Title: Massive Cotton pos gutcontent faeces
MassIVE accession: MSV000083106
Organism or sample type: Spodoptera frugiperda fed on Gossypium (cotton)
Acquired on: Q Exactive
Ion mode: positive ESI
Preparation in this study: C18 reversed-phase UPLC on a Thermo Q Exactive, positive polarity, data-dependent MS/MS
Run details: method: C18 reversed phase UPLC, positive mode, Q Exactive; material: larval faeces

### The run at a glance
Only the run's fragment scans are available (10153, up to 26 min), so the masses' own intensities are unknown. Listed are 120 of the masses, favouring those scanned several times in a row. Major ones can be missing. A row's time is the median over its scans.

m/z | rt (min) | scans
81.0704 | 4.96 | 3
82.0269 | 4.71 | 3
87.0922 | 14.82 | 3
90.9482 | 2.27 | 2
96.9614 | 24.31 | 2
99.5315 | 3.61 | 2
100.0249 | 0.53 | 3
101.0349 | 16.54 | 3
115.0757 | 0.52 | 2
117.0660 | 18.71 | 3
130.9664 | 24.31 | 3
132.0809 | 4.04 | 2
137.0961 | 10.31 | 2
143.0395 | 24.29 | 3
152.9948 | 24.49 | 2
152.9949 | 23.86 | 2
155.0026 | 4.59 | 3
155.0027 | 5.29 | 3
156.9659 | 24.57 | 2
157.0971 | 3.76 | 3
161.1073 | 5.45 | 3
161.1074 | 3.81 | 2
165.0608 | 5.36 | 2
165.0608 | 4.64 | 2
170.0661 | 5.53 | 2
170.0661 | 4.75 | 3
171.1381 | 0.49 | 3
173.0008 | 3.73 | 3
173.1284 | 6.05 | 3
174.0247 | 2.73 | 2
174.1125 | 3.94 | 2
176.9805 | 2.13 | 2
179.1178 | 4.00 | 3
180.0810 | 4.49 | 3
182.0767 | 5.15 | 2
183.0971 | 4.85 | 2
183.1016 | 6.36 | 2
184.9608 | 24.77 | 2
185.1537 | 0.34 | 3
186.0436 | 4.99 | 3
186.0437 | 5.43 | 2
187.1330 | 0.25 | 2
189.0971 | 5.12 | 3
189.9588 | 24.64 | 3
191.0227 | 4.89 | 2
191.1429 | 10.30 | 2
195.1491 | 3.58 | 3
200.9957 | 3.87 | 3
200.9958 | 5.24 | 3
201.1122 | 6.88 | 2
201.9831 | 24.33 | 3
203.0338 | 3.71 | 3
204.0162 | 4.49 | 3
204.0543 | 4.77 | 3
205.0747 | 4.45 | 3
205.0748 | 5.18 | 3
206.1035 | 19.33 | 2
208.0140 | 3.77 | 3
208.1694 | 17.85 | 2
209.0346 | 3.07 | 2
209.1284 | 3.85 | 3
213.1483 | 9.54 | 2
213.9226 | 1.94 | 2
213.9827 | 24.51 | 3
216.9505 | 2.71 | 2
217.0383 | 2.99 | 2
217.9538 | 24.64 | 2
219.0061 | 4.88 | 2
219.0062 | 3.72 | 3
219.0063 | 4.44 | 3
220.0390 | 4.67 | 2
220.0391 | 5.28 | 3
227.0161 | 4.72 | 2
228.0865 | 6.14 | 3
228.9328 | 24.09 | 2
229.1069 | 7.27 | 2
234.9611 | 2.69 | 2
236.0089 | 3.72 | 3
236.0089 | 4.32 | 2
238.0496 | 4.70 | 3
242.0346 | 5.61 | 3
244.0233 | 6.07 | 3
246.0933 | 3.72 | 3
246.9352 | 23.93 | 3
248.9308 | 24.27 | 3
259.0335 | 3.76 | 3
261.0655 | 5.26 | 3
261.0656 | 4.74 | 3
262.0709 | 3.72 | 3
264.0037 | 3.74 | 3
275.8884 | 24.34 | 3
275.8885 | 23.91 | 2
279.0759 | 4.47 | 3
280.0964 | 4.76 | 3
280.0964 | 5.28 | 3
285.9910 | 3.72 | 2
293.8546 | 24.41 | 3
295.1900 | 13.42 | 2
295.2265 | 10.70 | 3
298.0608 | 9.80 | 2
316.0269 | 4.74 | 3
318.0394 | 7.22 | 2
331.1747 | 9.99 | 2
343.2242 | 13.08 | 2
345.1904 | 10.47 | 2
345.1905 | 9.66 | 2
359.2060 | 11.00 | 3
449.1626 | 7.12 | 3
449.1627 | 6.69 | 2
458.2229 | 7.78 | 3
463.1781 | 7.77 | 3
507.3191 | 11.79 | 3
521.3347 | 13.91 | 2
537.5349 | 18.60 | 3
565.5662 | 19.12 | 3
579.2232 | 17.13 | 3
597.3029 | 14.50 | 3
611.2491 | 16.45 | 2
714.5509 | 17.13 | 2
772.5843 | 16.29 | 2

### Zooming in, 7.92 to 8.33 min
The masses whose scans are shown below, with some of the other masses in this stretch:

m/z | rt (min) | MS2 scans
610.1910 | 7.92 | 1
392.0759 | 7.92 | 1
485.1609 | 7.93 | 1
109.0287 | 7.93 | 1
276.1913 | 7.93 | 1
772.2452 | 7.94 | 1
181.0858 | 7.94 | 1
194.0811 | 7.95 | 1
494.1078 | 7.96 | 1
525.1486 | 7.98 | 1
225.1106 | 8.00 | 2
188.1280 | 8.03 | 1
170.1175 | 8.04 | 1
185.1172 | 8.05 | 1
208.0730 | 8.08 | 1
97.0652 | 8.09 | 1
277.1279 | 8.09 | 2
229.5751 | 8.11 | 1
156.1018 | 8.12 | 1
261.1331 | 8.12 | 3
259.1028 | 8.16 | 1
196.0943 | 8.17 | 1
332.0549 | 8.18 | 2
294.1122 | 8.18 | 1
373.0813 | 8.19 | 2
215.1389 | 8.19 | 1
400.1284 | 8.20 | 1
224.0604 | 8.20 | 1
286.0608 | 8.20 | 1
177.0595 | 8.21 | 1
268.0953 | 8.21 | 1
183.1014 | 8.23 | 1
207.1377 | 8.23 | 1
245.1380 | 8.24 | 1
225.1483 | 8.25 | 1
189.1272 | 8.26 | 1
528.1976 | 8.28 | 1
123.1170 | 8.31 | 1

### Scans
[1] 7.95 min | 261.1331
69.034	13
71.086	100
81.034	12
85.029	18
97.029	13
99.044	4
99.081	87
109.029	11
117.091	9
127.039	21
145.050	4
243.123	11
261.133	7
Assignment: Composition C12H21O6+; not identified further.
Annotated peaks:
  69.034 C4H5O+ loss of C8H16O5
  71.086 C5H11+ loss of C7H10O6
  81.034 C5H5O+ loss of C7H16O5
  85.029 C4H5O2+ loss of C8H16O4
  97.029 C5H5O2+ loss of C7H16O4
  99.044 C5H7O2+ loss of C7H14O4
  99.081 C6H11O+ loss of C6H10O5
  109.029 C6H5O2+
  117.091 C6H13O2+ loss of C6H8O4
  127.039 C6H7O3+ loss of C6H14O3
  243.123 C12H19O5+ loss of H2O
  261.133 precursor

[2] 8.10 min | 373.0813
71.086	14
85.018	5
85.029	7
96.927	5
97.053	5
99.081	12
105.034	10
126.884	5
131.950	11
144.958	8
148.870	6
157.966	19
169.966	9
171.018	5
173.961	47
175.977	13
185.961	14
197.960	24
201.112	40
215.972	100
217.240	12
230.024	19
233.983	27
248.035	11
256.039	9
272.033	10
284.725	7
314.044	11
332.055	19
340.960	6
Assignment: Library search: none. Tentative formulas, best first: C13H17N4O7S+ 0.43. By mass alone: 99.081 C6H11O+, 85.029 C4H5O2+, 71.086 C5H11+.

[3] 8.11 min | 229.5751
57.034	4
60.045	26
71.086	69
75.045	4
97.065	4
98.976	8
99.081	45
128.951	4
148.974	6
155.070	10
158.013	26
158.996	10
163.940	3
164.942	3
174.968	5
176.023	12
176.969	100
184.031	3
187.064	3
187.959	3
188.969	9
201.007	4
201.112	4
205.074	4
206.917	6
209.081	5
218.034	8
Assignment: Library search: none. No confident formula.

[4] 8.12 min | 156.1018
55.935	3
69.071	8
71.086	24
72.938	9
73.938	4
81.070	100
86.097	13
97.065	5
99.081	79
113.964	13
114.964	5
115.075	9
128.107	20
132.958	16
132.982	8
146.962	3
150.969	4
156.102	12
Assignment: Composition C8H14NO2+; not identified further. Possibly formed in the source.
Annotated peaks:
  69.071 C5H9+ loss of C3H5NO2
  71.086 C5H11+ loss of C3H3NO2
  81.070 C6H9+ loss of C2H5NO2
  86.097 C5H12N+ loss of C3H2O2
  97.065 C6H9O+ loss of C2H5NO
  99.081 C6H11O+ loss of C2H3NO
  115.075 C6H11O2+ loss of C2H3N
  128.107 C7H14NO+ loss of CO
  156.102 precursor

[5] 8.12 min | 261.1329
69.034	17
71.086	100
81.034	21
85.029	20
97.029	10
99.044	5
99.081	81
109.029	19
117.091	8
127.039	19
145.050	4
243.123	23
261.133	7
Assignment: Composition C12H21O6+; not identified further.
Annotated peaks:
  69.034 C4H5O+ loss of C8H16O5
  71.086 C5H11+ loss of C7H10O6
  81.034 C5H5O+ loss of C7H16O5
  85.029 C4H5O2+ loss of C8H16O4
  97.029 C5H5O2+ loss of C7H16O4
  99.044 C5H7O2+ loss of C7H14O4
  99.081 C6H11O+ loss of C6H10O5
  109.029 C6H5O2+
  117.091 C6H13O2+ loss of C6H8O4
  127.039 C6H7O3+ loss of C6H14O3
  243.123 C12H19O5+ loss of H2O
  261.133 precursor

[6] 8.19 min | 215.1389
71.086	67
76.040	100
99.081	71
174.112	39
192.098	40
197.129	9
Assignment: Composition C10H19N2O3+; not identified further.
Annotated peaks:
  71.086 C5H11+ loss of C5H8N2O3
  76.040 C2H6NO2+ loss of C8H13NO
  99.081 C6H11O+ loss of C4H8N2O2
  174.112 C8H16NO3+ loss of C2H3N
  197.129 C10H17N2O2+ loss of H2O

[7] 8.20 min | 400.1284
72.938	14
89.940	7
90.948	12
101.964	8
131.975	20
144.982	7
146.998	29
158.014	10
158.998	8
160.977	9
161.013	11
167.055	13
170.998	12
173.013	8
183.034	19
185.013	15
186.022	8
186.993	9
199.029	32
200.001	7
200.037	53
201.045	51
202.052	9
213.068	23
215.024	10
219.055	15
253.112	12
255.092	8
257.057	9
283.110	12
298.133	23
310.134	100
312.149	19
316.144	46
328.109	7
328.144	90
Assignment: Reads as iron adduct ion (FeC16H28N2O6+).

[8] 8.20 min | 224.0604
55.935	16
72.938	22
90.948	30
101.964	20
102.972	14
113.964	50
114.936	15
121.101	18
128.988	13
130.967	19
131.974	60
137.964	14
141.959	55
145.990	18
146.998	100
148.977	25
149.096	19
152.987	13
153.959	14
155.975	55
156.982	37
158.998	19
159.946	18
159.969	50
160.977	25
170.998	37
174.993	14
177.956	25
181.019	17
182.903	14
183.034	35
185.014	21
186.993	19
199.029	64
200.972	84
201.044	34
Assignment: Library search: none. No confident formula. By mass alone: 149.096 C10H13O+.

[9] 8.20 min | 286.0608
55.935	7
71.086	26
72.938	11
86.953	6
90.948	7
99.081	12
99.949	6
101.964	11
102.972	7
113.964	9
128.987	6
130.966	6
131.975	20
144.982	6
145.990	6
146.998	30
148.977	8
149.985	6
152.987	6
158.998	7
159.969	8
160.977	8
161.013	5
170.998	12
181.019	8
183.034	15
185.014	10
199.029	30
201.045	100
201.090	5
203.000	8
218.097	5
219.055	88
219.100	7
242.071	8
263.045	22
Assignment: Reads as iron adduct ion (FeC10H18N2O4+).

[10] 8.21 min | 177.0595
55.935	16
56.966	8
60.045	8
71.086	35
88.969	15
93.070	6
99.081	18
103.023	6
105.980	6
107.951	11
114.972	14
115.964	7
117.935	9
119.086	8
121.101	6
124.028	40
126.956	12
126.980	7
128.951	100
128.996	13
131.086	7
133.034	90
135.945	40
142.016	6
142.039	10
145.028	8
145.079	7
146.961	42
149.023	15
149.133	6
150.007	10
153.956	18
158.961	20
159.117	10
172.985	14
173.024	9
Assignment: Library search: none. No confident formula. By mass alone: 131.086 C10H11+, 99.081 C6H11O+, 71.086 C5H11+.

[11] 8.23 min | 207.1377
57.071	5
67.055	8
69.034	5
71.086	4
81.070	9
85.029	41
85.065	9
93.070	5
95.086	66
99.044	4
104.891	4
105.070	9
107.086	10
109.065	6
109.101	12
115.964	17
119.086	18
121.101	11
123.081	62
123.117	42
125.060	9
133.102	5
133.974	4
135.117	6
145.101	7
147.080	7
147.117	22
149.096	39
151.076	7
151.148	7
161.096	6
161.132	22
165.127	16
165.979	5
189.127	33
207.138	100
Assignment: Composition C13H19O2+; not identified further. A better scan would help confirm this.
Annotated peaks:
  57.071 C4H9+ loss of C9H10O2
  67.055 C5H7+ loss of C8H12O2
  69.034 C4H5O+ loss of C9H14O
  71.086 C5H11+ loss of C8H8O2
  81.070 C6H9+ loss of C7H10O2
  85.029 C4H5O2+ loss of C9H14
  85.065 C5H9O+ loss of C8H10O
  93.070 C7H9+ loss of C6H10O2
  95.086 C7H11+ loss of C6H8O2
  99.044 C5H7O2+ loss of C8H12
  105.070 C8H9+ loss of C5H10O2
  107.086 C8H11+ loss of C5H8O2
  109.065 C7H9O+ loss of C6H10O
  109.101 C8H13+ loss of C5H6O2
  119.086 C9H11+ loss of C4H8O2
  121.101 C9H13+ loss of C4H6O2
  123.081 C8H11O+ loss of C5H8O
  123.117 C9H15+ loss of C4H4O2
  125.060 C7H9O2+ loss of C6H10
  133.102 C10H13+ loss of C3H6O2
  135.117 C10H15+ loss of C3H4O2
  145.101 C11H13+ loss of C2H6O2
  147.080 C10H11O+ loss of C3H8O
  147.117 C11H15+ loss of C2H4O2
  149.096 C10H13O+ loss of C3H6O
  151.076 C9H11O2+ loss of C4H8
  151.148 C11H19+ loss of C2O2
  161.096 C11H13O+ loss of C2H6O
  161.132 C12H17+ loss of CH2O2
  165.127 C11H17O+ loss of C2H2O
  189.127 C13H17O+ loss of H2O
  207.138 precursor

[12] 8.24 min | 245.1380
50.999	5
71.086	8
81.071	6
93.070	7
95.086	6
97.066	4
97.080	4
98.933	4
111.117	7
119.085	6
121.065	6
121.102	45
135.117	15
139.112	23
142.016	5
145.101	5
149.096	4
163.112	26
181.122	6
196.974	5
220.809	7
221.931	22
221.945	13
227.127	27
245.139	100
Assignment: C12H21O5+; most likely C12H20O5 as [M+H]+. No structure assigned.
Annotated peaks:
  71.086 C5H11+ loss of C7H10O5
  81.071 C6H9+ loss of C6H12O5
  93.070 C7H9+ loss of C5H12O5
  95.086 C7H11+ loss of C5H10O5
  97.066 C6H9O+ loss of C6H12O4
  111.117 C8H15+ loss of C4H6O5
  119.085 C9H11+
  121.065 C8H9O+
  121.102 C9H13+ loss of C3H8O5
  135.117 C10H15+ loss of C2H6O5
  139.112 C9H15O+ loss of C3H6O4
  145.101 C11H13+
  149.096 C10H13O+
  163.112 C11H15O+
  181.122 C11H17O2+ loss of CH2O2 + H2O
  227.127 C12H19O4+ loss of H2O
  245.139 precursor

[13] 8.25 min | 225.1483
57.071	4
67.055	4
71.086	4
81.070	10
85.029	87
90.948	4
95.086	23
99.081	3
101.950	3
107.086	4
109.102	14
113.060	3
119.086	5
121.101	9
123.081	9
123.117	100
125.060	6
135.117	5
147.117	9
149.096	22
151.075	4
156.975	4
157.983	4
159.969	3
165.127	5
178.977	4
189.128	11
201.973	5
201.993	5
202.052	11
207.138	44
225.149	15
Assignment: Composition C13H21O3+; not identified further.
Annotated peaks:
  57.071 C4H9+ loss of C9H12O3
  71.086 C5H11+ loss of C8H10O3
  81.070 C6H9+ loss of C7H12O3
  85.029 C4H5O2+ loss of C9H16O
  95.086 C7H11+ loss of C6H10O3
  107.086 C8H11+ loss of C5H10O3
  109.102 C8H13+ loss of C5H8O3
  119.086 C9H11+ loss of C4H10O3
  121.101 C9H13+ loss of C4H8O3
  123.081 C8H11O+ loss of C5H10O2
  123.117 C9H15+ loss of C4H6O3
  125.060 C7H9O2+ loss of C6H12O
  135.117 C10H15+ loss of C3H6O3
  147.117 C11H15+ loss of C2H6O3
  149.096 C10H13O+ loss of C3H8O2
  165.127 C11H17O+ loss of C2H4O2
  189.128 C13H17O+ loss of 2 H2O
  207.138 C13H19O2+ loss of H2O
  225.149 precursor

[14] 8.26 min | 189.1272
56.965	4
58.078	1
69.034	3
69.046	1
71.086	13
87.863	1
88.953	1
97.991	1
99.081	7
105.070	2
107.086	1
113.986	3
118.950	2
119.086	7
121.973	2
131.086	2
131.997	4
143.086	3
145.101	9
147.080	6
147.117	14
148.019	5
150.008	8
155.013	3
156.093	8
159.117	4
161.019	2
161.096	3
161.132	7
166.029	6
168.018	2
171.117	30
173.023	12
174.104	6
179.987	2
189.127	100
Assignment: Composition C13H17O+; not identified further.
Annotated peaks:
  69.034 C4H5O+ loss of C9H12
  71.086 C5H11+ loss of C8H6O
  99.081 C6H11O+ loss of C7H6
  105.070 C8H9+ loss of C5H8O
  107.086 C8H11+ loss of C5H6O
  119.086 C9H11+ loss of C4H6O
  131.086 C10H11+ loss of C3H6O
  143.086 C11H11+ loss of C2H6O
  145.101 C11H13+ loss of C2H4O
  147.080 C10H11O+ loss of C3H6
  147.117 C11H15+ loss of C2H2O
  156.093 C12H12+•
  159.117 C12H15+ loss of CH2O
  161.096 C11H13O+ loss of C2H4
  161.132 C12H17+ loss of CO
  171.117 C13H15+ loss of H2O
  174.104 C12H14O+•
  189.127 precursor

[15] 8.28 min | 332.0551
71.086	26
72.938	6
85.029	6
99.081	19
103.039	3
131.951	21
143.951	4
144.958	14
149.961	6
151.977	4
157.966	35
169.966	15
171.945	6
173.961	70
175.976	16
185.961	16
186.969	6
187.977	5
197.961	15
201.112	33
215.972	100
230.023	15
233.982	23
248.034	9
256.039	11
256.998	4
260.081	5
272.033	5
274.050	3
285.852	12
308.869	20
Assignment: Reads as inorganic or metal-containing ion.

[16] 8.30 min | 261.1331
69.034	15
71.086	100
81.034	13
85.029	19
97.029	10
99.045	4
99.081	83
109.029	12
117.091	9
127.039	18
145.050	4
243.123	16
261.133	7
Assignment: Composition C12H21O6+; not identified further.
Annotated peaks:
  69.034 C4H5O+ loss of C8H16O5
  71.086 C5H11+ loss of C7H10O6
  81.034 C5H5O+ loss of C7H16O5
  85.029 C4H5O2+ loss of C8H16O4
  97.029 C5H5O2+ loss of C7H16O4
  99.081 C6H11O+ loss of C6H10O5
  109.029 C6H5O2+
  117.091 C6H13O2+ loss of C6H8O4
  127.039 C6H7O3+ loss of C6H14O3
  145.050 C6H9O4+ loss of C6H12O2
  243.123 C12H19O5+ loss of H2O
  261.133 precursor

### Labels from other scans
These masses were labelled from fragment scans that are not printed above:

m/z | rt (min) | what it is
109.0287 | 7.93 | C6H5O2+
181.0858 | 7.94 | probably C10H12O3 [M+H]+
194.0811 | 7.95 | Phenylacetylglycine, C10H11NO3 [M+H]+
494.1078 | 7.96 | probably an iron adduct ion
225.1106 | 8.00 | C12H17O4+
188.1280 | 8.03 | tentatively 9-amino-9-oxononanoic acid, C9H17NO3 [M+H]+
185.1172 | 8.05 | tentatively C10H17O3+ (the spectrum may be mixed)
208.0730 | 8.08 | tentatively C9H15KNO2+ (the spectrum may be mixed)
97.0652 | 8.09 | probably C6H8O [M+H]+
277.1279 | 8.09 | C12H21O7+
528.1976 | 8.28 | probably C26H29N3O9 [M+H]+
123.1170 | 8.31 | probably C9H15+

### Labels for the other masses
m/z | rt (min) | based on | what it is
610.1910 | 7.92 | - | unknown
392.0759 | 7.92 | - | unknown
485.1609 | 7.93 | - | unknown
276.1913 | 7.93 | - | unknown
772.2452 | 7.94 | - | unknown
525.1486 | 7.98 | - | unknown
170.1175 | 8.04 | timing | probably [M+H-H2O]+ of the molecule that gives 188.1280 (tentatively 9-amino-9-oxononanoic acid)
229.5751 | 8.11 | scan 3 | unknown
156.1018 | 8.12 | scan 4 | C8H14NO2+
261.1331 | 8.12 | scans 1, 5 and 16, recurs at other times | C12H21O6+ (perhaps background, or a peak's tail)
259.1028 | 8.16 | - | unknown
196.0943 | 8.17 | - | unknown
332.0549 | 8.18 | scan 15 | probably an inorganic or metal-containing ion
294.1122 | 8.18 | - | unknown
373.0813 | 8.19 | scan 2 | unknown
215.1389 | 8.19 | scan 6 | C10H19N2O3+
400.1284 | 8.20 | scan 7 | probably an iron adduct ion
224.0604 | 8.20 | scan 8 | unknown
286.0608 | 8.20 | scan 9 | probably an iron adduct ion
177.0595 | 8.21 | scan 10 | unknown
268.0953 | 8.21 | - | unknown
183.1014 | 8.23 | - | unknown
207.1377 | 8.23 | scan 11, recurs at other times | probably C13H19O2+ (perhaps background, or a peak's tail)
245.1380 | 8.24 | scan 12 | probably C12H20O5 [M+H]+
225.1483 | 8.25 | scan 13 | C13H21O3+
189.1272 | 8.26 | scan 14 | C13H17O+

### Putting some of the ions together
- At 8.03 min, 2 masses probably come from one molecule, tentatively 9-amino-9-oxononanoic acid (C9H17NO3): 188.1280 [M+H]+ and 170.1175 [M+H-H2O]+.